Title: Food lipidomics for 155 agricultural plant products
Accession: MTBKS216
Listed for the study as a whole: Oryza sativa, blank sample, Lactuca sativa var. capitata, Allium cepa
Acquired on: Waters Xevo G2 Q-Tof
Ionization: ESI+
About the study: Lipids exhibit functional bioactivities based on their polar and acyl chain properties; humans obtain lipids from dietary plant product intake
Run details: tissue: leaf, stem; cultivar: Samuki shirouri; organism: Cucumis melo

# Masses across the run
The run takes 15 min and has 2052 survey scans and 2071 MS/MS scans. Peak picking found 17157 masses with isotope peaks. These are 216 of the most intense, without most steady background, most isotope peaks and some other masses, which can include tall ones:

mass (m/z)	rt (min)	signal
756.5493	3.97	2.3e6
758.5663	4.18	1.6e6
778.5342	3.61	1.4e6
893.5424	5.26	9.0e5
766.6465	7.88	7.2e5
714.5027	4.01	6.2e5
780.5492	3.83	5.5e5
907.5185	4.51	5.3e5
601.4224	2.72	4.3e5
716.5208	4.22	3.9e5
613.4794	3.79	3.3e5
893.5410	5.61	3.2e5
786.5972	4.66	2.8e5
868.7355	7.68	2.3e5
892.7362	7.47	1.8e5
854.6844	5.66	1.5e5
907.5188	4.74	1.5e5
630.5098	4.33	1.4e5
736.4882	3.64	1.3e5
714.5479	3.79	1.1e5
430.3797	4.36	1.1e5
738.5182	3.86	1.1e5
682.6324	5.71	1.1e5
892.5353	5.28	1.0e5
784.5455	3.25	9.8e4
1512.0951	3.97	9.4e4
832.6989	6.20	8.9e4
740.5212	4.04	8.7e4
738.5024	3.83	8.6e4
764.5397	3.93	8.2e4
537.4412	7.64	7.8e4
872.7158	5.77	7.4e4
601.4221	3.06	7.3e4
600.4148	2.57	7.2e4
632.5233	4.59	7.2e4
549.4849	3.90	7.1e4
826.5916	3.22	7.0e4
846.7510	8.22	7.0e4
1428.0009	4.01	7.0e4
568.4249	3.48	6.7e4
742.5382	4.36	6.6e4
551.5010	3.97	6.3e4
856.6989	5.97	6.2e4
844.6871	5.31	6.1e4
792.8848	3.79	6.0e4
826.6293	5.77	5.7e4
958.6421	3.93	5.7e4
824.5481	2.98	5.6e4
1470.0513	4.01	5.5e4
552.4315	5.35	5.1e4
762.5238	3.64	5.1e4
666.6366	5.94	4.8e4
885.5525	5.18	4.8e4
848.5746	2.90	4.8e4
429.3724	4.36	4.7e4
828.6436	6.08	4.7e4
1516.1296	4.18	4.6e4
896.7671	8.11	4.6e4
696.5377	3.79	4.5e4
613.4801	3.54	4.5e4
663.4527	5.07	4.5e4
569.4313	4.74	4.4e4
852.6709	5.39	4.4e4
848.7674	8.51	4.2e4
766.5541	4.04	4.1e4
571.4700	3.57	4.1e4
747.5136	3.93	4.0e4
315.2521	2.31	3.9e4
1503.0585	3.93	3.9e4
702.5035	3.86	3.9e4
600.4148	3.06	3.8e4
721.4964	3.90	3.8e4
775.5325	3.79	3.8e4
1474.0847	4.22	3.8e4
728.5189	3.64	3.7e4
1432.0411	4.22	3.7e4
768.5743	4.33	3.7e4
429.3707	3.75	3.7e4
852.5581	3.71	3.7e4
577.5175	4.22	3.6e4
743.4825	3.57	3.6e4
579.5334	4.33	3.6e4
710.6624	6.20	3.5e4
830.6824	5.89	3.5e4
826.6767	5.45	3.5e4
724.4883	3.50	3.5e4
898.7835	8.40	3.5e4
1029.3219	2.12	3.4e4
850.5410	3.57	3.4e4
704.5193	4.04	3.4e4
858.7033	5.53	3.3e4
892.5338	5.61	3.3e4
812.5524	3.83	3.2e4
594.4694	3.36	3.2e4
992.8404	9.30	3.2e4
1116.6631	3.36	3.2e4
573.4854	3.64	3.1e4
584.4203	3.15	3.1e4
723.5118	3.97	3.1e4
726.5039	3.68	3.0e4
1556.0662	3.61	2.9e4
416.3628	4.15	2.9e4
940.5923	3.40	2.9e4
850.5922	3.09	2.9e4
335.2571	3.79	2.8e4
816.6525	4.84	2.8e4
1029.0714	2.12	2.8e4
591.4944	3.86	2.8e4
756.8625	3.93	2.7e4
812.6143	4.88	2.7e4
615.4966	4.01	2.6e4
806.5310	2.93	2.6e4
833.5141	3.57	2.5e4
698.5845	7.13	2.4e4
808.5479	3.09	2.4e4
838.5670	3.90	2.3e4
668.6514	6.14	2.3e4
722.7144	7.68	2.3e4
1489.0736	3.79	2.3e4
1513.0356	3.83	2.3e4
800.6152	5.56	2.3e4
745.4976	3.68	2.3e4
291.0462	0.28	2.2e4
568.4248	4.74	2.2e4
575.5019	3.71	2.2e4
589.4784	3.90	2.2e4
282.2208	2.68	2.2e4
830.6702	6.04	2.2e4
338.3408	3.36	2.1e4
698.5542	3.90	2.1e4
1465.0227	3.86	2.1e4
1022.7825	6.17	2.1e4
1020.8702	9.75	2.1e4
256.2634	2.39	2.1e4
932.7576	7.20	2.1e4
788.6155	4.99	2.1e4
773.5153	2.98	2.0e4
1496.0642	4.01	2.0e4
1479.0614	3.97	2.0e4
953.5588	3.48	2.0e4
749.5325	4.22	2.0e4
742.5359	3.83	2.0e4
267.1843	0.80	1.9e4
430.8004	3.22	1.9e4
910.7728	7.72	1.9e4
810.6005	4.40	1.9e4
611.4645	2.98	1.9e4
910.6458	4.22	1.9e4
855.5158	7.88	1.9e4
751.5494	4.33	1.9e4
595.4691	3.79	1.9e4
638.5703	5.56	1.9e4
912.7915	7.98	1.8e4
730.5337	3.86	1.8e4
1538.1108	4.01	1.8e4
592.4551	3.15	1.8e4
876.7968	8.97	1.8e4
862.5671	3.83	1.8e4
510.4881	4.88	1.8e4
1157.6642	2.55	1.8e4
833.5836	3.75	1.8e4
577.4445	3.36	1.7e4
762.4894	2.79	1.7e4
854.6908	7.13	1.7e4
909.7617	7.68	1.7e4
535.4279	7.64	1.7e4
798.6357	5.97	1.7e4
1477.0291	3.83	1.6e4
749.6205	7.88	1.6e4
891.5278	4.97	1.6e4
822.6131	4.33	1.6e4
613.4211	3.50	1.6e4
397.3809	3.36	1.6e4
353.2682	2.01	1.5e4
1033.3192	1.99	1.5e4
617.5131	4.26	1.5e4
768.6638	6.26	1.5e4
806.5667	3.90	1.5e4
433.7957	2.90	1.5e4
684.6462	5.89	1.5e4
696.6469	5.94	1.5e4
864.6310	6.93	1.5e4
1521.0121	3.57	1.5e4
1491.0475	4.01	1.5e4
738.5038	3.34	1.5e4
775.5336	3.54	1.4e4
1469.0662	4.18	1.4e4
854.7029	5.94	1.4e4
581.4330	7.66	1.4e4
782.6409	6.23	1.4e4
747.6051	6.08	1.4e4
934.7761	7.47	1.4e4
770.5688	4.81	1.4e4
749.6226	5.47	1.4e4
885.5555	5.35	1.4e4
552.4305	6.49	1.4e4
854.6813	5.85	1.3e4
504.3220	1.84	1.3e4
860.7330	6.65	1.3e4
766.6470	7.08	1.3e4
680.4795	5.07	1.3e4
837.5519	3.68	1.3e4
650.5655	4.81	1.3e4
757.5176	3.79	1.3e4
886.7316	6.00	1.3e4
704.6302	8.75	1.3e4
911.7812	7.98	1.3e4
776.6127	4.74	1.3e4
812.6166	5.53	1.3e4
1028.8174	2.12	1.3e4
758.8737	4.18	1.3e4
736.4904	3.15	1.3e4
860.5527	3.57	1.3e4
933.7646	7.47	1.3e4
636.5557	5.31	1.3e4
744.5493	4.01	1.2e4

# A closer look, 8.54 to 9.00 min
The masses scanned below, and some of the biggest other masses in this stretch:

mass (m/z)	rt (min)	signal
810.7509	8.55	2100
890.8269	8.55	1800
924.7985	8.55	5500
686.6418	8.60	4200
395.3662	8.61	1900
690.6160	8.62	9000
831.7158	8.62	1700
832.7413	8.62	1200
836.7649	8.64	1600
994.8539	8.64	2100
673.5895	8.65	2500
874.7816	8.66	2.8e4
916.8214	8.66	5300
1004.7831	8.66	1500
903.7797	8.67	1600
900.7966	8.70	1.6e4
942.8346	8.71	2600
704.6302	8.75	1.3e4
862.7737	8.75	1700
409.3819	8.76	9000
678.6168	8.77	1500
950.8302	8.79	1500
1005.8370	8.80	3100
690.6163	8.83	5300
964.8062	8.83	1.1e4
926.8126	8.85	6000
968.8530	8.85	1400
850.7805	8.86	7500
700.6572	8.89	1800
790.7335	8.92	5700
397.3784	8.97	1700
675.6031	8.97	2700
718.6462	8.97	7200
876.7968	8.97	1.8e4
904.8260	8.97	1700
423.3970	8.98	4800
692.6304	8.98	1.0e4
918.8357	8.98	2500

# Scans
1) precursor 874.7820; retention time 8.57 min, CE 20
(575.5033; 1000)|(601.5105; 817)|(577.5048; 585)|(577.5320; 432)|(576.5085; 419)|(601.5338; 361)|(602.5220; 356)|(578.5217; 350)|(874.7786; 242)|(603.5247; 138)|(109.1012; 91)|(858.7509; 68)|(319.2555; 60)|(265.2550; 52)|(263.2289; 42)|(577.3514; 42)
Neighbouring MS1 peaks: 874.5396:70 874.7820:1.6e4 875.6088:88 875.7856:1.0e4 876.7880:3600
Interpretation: The ion is C55H104NO6+. Estimated probability 0.95. Likely class: Glycerolipids. A better scan would help confirm this.
Peak assignments:
- 109.1012 C8H13+
- 265.2550 C18H33O+
- 575.5033 C37H67O4+
- 601.5338 C36H73O6+
- 858.7509 C54H100NO6+ loss of CH4
- 874.7786 precursor

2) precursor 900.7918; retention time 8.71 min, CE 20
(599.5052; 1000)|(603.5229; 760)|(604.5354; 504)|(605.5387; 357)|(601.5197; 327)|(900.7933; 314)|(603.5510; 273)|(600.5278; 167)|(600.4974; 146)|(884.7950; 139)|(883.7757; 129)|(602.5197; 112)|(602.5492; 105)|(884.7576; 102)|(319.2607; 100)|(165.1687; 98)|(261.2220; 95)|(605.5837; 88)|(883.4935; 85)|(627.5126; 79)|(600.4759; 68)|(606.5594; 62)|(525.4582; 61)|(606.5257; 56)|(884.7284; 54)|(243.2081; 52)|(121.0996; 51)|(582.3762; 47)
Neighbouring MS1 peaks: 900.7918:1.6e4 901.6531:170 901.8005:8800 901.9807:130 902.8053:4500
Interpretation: Tentative composition C57H106NO6+. Estimated probability 0.65.
Peak assignments:
- 243.2081 C18H27+
- 261.2220 C18H29O+
- 319.2607 C21H35O2+
- 599.5052 C39H67O4+
- 600.4974 C38H66NO4+
- 601.5197 C39H69O4+
- 602.5197 C38H68NO4+
- 602.5492 C39H72NO3+
- 603.5510 C36H75O6+
- 604.5354 C38H70NO4+
- 605.5837 C40H77O3+
- 883.7757 C57H103O6+ loss of NH3
- 900.7933 precursor

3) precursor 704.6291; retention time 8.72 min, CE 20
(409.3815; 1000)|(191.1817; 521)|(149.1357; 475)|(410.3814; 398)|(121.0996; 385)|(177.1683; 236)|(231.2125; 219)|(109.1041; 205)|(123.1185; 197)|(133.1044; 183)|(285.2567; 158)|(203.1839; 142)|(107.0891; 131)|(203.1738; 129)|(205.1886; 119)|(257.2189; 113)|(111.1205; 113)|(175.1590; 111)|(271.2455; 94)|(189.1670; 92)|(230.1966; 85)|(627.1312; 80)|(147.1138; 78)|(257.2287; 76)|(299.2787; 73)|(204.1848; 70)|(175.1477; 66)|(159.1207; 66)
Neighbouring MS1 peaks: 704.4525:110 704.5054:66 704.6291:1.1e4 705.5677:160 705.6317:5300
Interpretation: Tentative composition C48H82NO2+. Some main peaks are unassigned, so the spectrum may be mixed.

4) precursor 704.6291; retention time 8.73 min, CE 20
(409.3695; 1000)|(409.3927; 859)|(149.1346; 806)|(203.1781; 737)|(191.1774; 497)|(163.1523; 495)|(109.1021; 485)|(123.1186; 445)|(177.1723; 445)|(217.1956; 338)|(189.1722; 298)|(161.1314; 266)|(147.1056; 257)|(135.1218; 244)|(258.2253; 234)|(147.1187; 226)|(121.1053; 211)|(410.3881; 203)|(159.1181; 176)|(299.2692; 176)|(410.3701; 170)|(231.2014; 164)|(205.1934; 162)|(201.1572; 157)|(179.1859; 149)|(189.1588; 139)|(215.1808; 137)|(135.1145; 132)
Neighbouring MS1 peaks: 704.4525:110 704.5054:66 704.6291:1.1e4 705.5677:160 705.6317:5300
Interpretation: Tentative composition C48H82NO2+. A better scan would help confirm this. Estimated probability 0.88.
Peak assignments:
- 109.1021 C8H13+
- 123.1186 C9H15+
- 159.1181 C12H15+
- 161.1314 C12H17+
- 191.1774 C14H23+
- 203.1781 C15H23+
- 205.1934 C15H25+
- 215.1808 C16H23+
- 217.1956 C16H25+

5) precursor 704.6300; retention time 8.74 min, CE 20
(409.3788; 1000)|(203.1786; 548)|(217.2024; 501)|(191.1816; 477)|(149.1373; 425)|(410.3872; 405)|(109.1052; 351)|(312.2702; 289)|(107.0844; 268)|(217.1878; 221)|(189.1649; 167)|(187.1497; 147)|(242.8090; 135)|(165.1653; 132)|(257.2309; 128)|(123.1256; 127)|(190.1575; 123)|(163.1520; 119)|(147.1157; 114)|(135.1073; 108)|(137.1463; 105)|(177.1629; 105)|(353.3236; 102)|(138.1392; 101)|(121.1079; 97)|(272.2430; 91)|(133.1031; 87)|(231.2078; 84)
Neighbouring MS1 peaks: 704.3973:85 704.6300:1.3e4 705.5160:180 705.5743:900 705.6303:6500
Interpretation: Tentative composition C48H82NO2+. Estimated probability 0.74.
Peak assignments:
- 107.0844 C8H11+
- 147.1157 C11H15+
- 165.1653 C12H21+
- 177.1629 C13H21+
- 187.1497 C14H19+
- 189.1649 C14H21+
- 190.1575 C13H20N+
- 191.1816 C14H23+
- 203.1786 C15H23+
- 312.2702 C22H34N+
- 353.3236 C26H41+
- 409.3788 C30H49+

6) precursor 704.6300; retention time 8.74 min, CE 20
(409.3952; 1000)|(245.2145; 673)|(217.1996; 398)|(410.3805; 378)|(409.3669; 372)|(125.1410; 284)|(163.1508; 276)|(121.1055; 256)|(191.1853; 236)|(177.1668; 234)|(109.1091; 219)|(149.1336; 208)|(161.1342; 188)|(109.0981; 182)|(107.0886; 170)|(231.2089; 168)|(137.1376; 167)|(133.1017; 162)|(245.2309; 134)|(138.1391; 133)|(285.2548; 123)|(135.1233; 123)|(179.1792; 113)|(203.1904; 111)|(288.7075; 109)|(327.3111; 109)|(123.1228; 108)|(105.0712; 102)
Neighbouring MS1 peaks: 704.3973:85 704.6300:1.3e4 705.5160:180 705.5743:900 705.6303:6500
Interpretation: Tentative composition C48H82NO2+. A better scan would help confirm this. Estimated probability 0.79.
Peak assignments:
- 105.0712 C8H9+
- 133.1017 C10H13+
- 149.1336 C11H17+
- 161.1342 C12H17+
- 179.1792 C13H23+
- 231.2089 C17H27+
- 285.2548 C21H33+
- 410.3805 C29H48N+

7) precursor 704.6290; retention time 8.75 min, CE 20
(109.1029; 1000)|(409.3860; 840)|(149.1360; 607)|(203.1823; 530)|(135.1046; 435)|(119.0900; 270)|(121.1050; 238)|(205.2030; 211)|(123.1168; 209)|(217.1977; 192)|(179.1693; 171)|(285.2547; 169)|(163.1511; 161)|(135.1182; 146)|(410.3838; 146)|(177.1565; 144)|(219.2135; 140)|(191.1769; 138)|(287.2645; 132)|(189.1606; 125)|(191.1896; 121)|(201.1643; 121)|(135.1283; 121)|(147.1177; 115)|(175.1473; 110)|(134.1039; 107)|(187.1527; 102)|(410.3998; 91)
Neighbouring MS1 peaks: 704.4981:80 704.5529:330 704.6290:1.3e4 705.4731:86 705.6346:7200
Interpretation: The ion is C48H82NO2+. A better scan would help confirm this. Some main peaks are unassigned, so the spectrum may be mixed.

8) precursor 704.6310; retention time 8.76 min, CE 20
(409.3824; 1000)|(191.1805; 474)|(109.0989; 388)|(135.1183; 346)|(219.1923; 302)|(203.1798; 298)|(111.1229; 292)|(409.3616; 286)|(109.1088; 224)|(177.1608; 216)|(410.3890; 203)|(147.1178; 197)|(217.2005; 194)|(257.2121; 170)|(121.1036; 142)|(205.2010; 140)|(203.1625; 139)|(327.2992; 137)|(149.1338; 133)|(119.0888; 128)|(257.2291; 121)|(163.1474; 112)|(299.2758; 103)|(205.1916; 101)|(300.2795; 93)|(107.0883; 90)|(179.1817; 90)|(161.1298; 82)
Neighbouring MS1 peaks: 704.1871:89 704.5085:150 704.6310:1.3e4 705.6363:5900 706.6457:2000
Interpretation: Likely formula C48H78O2 ([M+NH4]+, ion C48H82NO2+). A better scan would help confirm this. Estimated probability 0.77.
Ranked candidates for C48H78O2 [M+NH4]+:
- 0.30 CCC=CCC=CCC=CCC=CCCCCCC(=O)OC1CCC2(C)C(=CCC3C2CCC2(C)C(C(C)CCC(CC)C(C)C)CCC32)C1
- 0.70 other
Peak assignments:
- 135.1183 C10H15+
- 147.1178 C11H15+
- 149.1338 C11H17+
- 163.1474 C12H19+
- 191.1805 C14H23+
- 203.1798 C15H23+
- 257.2291 C19H29+
- 299.2758 C22H35+
- 409.3824 C30H49+

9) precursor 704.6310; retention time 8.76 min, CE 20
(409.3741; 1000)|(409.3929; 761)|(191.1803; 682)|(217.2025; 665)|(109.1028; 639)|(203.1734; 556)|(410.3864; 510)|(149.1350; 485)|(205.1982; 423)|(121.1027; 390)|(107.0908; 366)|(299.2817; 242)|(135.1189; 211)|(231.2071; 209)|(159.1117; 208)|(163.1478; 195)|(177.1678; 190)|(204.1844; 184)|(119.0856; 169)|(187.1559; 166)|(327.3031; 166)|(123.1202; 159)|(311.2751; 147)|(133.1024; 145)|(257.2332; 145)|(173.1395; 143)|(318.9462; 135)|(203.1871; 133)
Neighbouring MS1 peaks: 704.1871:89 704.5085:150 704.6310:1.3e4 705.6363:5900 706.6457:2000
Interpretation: The ion is C48H82NO2+. A better scan would help confirm this. Estimated probability 0.91.
Peak assignments:
- 109.1028 C8H13+
- 119.0856 C9H11+
- 133.1024 C10H13+
- 163.1478 C12H19+
- 191.1803 C14H23+
- 311.2751 C23H35+
- 327.3031 C24H39+

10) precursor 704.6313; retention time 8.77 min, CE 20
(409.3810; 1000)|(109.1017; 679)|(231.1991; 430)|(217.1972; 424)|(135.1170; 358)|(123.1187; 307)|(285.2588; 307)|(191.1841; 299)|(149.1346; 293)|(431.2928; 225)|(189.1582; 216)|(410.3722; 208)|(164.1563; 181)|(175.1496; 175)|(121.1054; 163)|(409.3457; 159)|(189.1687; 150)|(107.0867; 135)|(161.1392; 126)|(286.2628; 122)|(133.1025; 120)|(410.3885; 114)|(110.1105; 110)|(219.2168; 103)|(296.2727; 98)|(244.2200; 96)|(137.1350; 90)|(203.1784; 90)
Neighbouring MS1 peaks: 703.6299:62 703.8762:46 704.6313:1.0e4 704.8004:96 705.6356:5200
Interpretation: The ion is C48H82NO2+. A better scan would help confirm this. Estimated probability 0.91.
Peak assignments:
- 107.0867 C8H11+
- 109.1017 C8H13+
- 133.1025 C10H13+
- 135.1170 C10H15+
- 175.1496 C13H19+
- 203.1784 C15H23+
- 217.1972 C16H25+
- 285.2588 C21H33+
- 409.3457 C29H45O+
- 409.3810 C30H49+

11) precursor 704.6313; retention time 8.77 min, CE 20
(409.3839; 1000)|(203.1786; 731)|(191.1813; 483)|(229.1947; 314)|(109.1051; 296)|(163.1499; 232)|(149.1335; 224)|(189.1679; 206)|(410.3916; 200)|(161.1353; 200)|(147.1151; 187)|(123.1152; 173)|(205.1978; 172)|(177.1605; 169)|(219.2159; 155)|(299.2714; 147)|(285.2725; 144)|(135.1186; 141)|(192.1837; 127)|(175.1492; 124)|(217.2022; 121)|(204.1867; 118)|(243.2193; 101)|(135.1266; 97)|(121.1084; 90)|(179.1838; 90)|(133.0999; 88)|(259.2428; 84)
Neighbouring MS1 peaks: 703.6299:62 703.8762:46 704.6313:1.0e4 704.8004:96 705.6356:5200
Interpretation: Tentative composition C48H82NO2+. Estimated probability 0.55.
Peak assignments:
- 123.1152 C9H15+
- 133.0999 C10H13+
- 135.1186 C10H15+
- 147.1151 C11H15+
- 149.1335 C11H17+
- 163.1499 C12H19+
- 175.1492 C13H19+
- 191.1813 C14H23+
- 203.1786 C15H23+
- 229.1947 C17H25+
- 259.2428 C19H31+
- 299.2714 C22H35+
- 409.3839 C30H49+

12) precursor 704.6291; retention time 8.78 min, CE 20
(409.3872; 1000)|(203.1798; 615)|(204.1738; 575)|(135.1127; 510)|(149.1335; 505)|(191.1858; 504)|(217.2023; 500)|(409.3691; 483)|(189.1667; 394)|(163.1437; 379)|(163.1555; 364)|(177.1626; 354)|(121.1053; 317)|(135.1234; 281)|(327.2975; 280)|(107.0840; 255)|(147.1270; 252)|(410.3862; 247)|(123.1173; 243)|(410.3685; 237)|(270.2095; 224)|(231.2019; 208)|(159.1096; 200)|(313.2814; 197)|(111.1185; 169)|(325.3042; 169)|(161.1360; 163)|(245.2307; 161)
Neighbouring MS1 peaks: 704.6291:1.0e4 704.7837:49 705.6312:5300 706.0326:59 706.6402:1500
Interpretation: The ion is C48H82NO2+. A better scan would help confirm this. Estimated probability 0.91.
Peak assignments:
- 107.0840 C8H11+
- 111.1185 C8H15+
- 123.1173 C9H15+
- 149.1335 C11H17+
- 177.1626 C13H21+
- 203.1798 C15H23+
- 204.1738 C14H22N+
- 409.3872 C30H49+

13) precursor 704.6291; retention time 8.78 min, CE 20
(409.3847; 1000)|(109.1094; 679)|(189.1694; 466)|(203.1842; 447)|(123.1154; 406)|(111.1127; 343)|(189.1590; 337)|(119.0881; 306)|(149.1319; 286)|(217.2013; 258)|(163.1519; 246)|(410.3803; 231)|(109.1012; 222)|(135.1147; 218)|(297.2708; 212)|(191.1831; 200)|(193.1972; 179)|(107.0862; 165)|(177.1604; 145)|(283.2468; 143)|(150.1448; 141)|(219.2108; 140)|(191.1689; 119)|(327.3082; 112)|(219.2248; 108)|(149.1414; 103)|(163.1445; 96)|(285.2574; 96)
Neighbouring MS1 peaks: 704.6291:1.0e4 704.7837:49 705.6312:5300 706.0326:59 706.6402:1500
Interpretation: Tentative composition C48H82NO2+. Some main peaks are unassigned, so the spectrum may be mixed.

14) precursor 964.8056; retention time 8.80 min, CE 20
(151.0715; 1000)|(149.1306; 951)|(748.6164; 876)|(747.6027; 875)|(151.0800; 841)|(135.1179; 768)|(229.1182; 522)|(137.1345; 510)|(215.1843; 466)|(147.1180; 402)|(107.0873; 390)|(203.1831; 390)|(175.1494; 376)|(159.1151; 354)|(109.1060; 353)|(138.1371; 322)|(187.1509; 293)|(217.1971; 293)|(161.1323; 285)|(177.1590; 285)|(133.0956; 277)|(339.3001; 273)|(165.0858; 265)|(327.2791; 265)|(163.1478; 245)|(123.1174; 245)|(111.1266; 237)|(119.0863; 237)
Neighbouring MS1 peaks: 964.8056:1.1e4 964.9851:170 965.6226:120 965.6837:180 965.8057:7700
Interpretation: By mass alone: 135.1179 C10H15+, 133.0956 C5H13N2O2+, 123.1174 C9H15+, 107.0873 C8H11+.

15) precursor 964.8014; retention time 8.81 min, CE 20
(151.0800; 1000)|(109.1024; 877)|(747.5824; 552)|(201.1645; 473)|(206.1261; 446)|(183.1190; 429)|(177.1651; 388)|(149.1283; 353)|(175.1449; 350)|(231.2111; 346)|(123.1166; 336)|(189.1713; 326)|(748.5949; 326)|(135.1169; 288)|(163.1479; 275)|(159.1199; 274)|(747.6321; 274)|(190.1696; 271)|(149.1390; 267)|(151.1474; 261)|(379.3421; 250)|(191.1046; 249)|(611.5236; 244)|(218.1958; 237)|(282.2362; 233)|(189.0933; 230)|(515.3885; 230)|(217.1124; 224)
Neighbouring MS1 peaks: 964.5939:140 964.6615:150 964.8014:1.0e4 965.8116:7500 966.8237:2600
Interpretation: By mass alone: 149.1390 C5H17N4O+, 109.1024 C8H13+.

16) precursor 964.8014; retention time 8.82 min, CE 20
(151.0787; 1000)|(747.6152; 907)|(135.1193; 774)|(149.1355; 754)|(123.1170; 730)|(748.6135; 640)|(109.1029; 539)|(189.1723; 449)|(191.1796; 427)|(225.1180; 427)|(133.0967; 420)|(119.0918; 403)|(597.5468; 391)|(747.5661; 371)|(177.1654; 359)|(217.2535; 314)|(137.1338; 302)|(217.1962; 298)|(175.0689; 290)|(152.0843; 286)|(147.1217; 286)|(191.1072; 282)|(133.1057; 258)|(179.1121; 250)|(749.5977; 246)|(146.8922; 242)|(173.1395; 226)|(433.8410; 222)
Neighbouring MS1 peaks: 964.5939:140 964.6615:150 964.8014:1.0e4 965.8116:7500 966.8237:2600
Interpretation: By mass alone: 137.1338 C10H17+, 109.1029 C8H13+.

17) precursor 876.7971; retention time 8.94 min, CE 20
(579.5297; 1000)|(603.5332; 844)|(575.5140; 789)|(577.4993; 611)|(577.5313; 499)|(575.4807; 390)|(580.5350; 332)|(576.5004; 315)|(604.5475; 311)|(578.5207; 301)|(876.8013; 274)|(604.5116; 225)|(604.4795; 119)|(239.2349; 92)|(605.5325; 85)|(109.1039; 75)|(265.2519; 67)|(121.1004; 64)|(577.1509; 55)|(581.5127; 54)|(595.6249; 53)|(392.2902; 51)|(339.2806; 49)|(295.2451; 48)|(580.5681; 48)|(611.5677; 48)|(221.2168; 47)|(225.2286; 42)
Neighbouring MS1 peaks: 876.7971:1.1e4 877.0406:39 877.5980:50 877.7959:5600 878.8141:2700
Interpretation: Tentative composition C55H106NO6+. Estimated probability 0.88. Likely class: Glycerolipids.
Peak assignments:
- 239.2349 C16H31O+
- 265.2519 C18H33O+
- 295.2451 C22H31+
- 576.5004 C36H66NO4+
- 578.5207 C36H68NO4+
- 579.5297 C37H71O4+
- 580.5681 C37H74NO3+
- 581.5127 C36H69O5+
- 603.5332 C39H71O4+
- 604.5475 C35H74NO6+
- 611.5677 C38H75O5+
- 876.8013 precursor

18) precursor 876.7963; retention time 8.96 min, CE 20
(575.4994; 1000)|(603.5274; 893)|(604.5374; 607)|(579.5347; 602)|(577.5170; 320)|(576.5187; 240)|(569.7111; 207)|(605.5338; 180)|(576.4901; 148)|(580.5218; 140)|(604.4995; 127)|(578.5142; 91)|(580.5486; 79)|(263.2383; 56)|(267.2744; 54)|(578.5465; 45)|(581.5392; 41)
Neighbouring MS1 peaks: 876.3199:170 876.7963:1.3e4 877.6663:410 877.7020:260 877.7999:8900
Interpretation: The ion is C55H106NO6+. Estimated probability 1.00. Likely class: Glycerolipids.
Peak assignments:
- 263.2383 C18H31O+
- 575.4994 C37H67O4+
- 576.5187 C33H70NO6+
- 577.5170 C37H69O4+
- 578.5142 C36H68NO4+
- 578.5465 C37H72NO3+
- 579.5347 C37H71O4+

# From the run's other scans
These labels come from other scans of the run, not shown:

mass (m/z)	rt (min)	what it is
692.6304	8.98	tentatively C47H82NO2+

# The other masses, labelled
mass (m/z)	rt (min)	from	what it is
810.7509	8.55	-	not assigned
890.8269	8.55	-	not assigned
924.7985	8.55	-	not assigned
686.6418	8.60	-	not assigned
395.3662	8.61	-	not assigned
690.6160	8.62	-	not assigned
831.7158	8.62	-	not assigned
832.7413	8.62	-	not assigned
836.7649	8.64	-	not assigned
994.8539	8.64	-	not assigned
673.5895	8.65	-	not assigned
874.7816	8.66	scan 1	probably C55H104NO6+
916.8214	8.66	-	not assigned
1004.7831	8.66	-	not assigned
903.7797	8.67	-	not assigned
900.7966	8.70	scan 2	tentatively C57H106NO6+
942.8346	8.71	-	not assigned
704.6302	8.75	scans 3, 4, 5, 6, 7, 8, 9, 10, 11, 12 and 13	probably C48H78O2 [M+NH4]+
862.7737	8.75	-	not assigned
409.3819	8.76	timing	probably an in-source fragment of the molecule that gives 704.6302 (C48H78O2)
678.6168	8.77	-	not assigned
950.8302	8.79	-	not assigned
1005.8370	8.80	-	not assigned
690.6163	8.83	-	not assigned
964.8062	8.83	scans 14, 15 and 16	not assigned
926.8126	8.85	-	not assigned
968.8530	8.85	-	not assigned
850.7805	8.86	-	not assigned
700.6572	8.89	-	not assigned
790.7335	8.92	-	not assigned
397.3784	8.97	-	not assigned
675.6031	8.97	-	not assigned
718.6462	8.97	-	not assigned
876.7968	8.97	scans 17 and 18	tentatively C55H106NO6+
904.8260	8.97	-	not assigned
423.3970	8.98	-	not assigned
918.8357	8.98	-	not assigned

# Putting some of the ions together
- At 8.75 min, 2 masses probably come from one molecule, C48H78O2: 704.6302 [M+NH4]+ and 409.3819 fragment.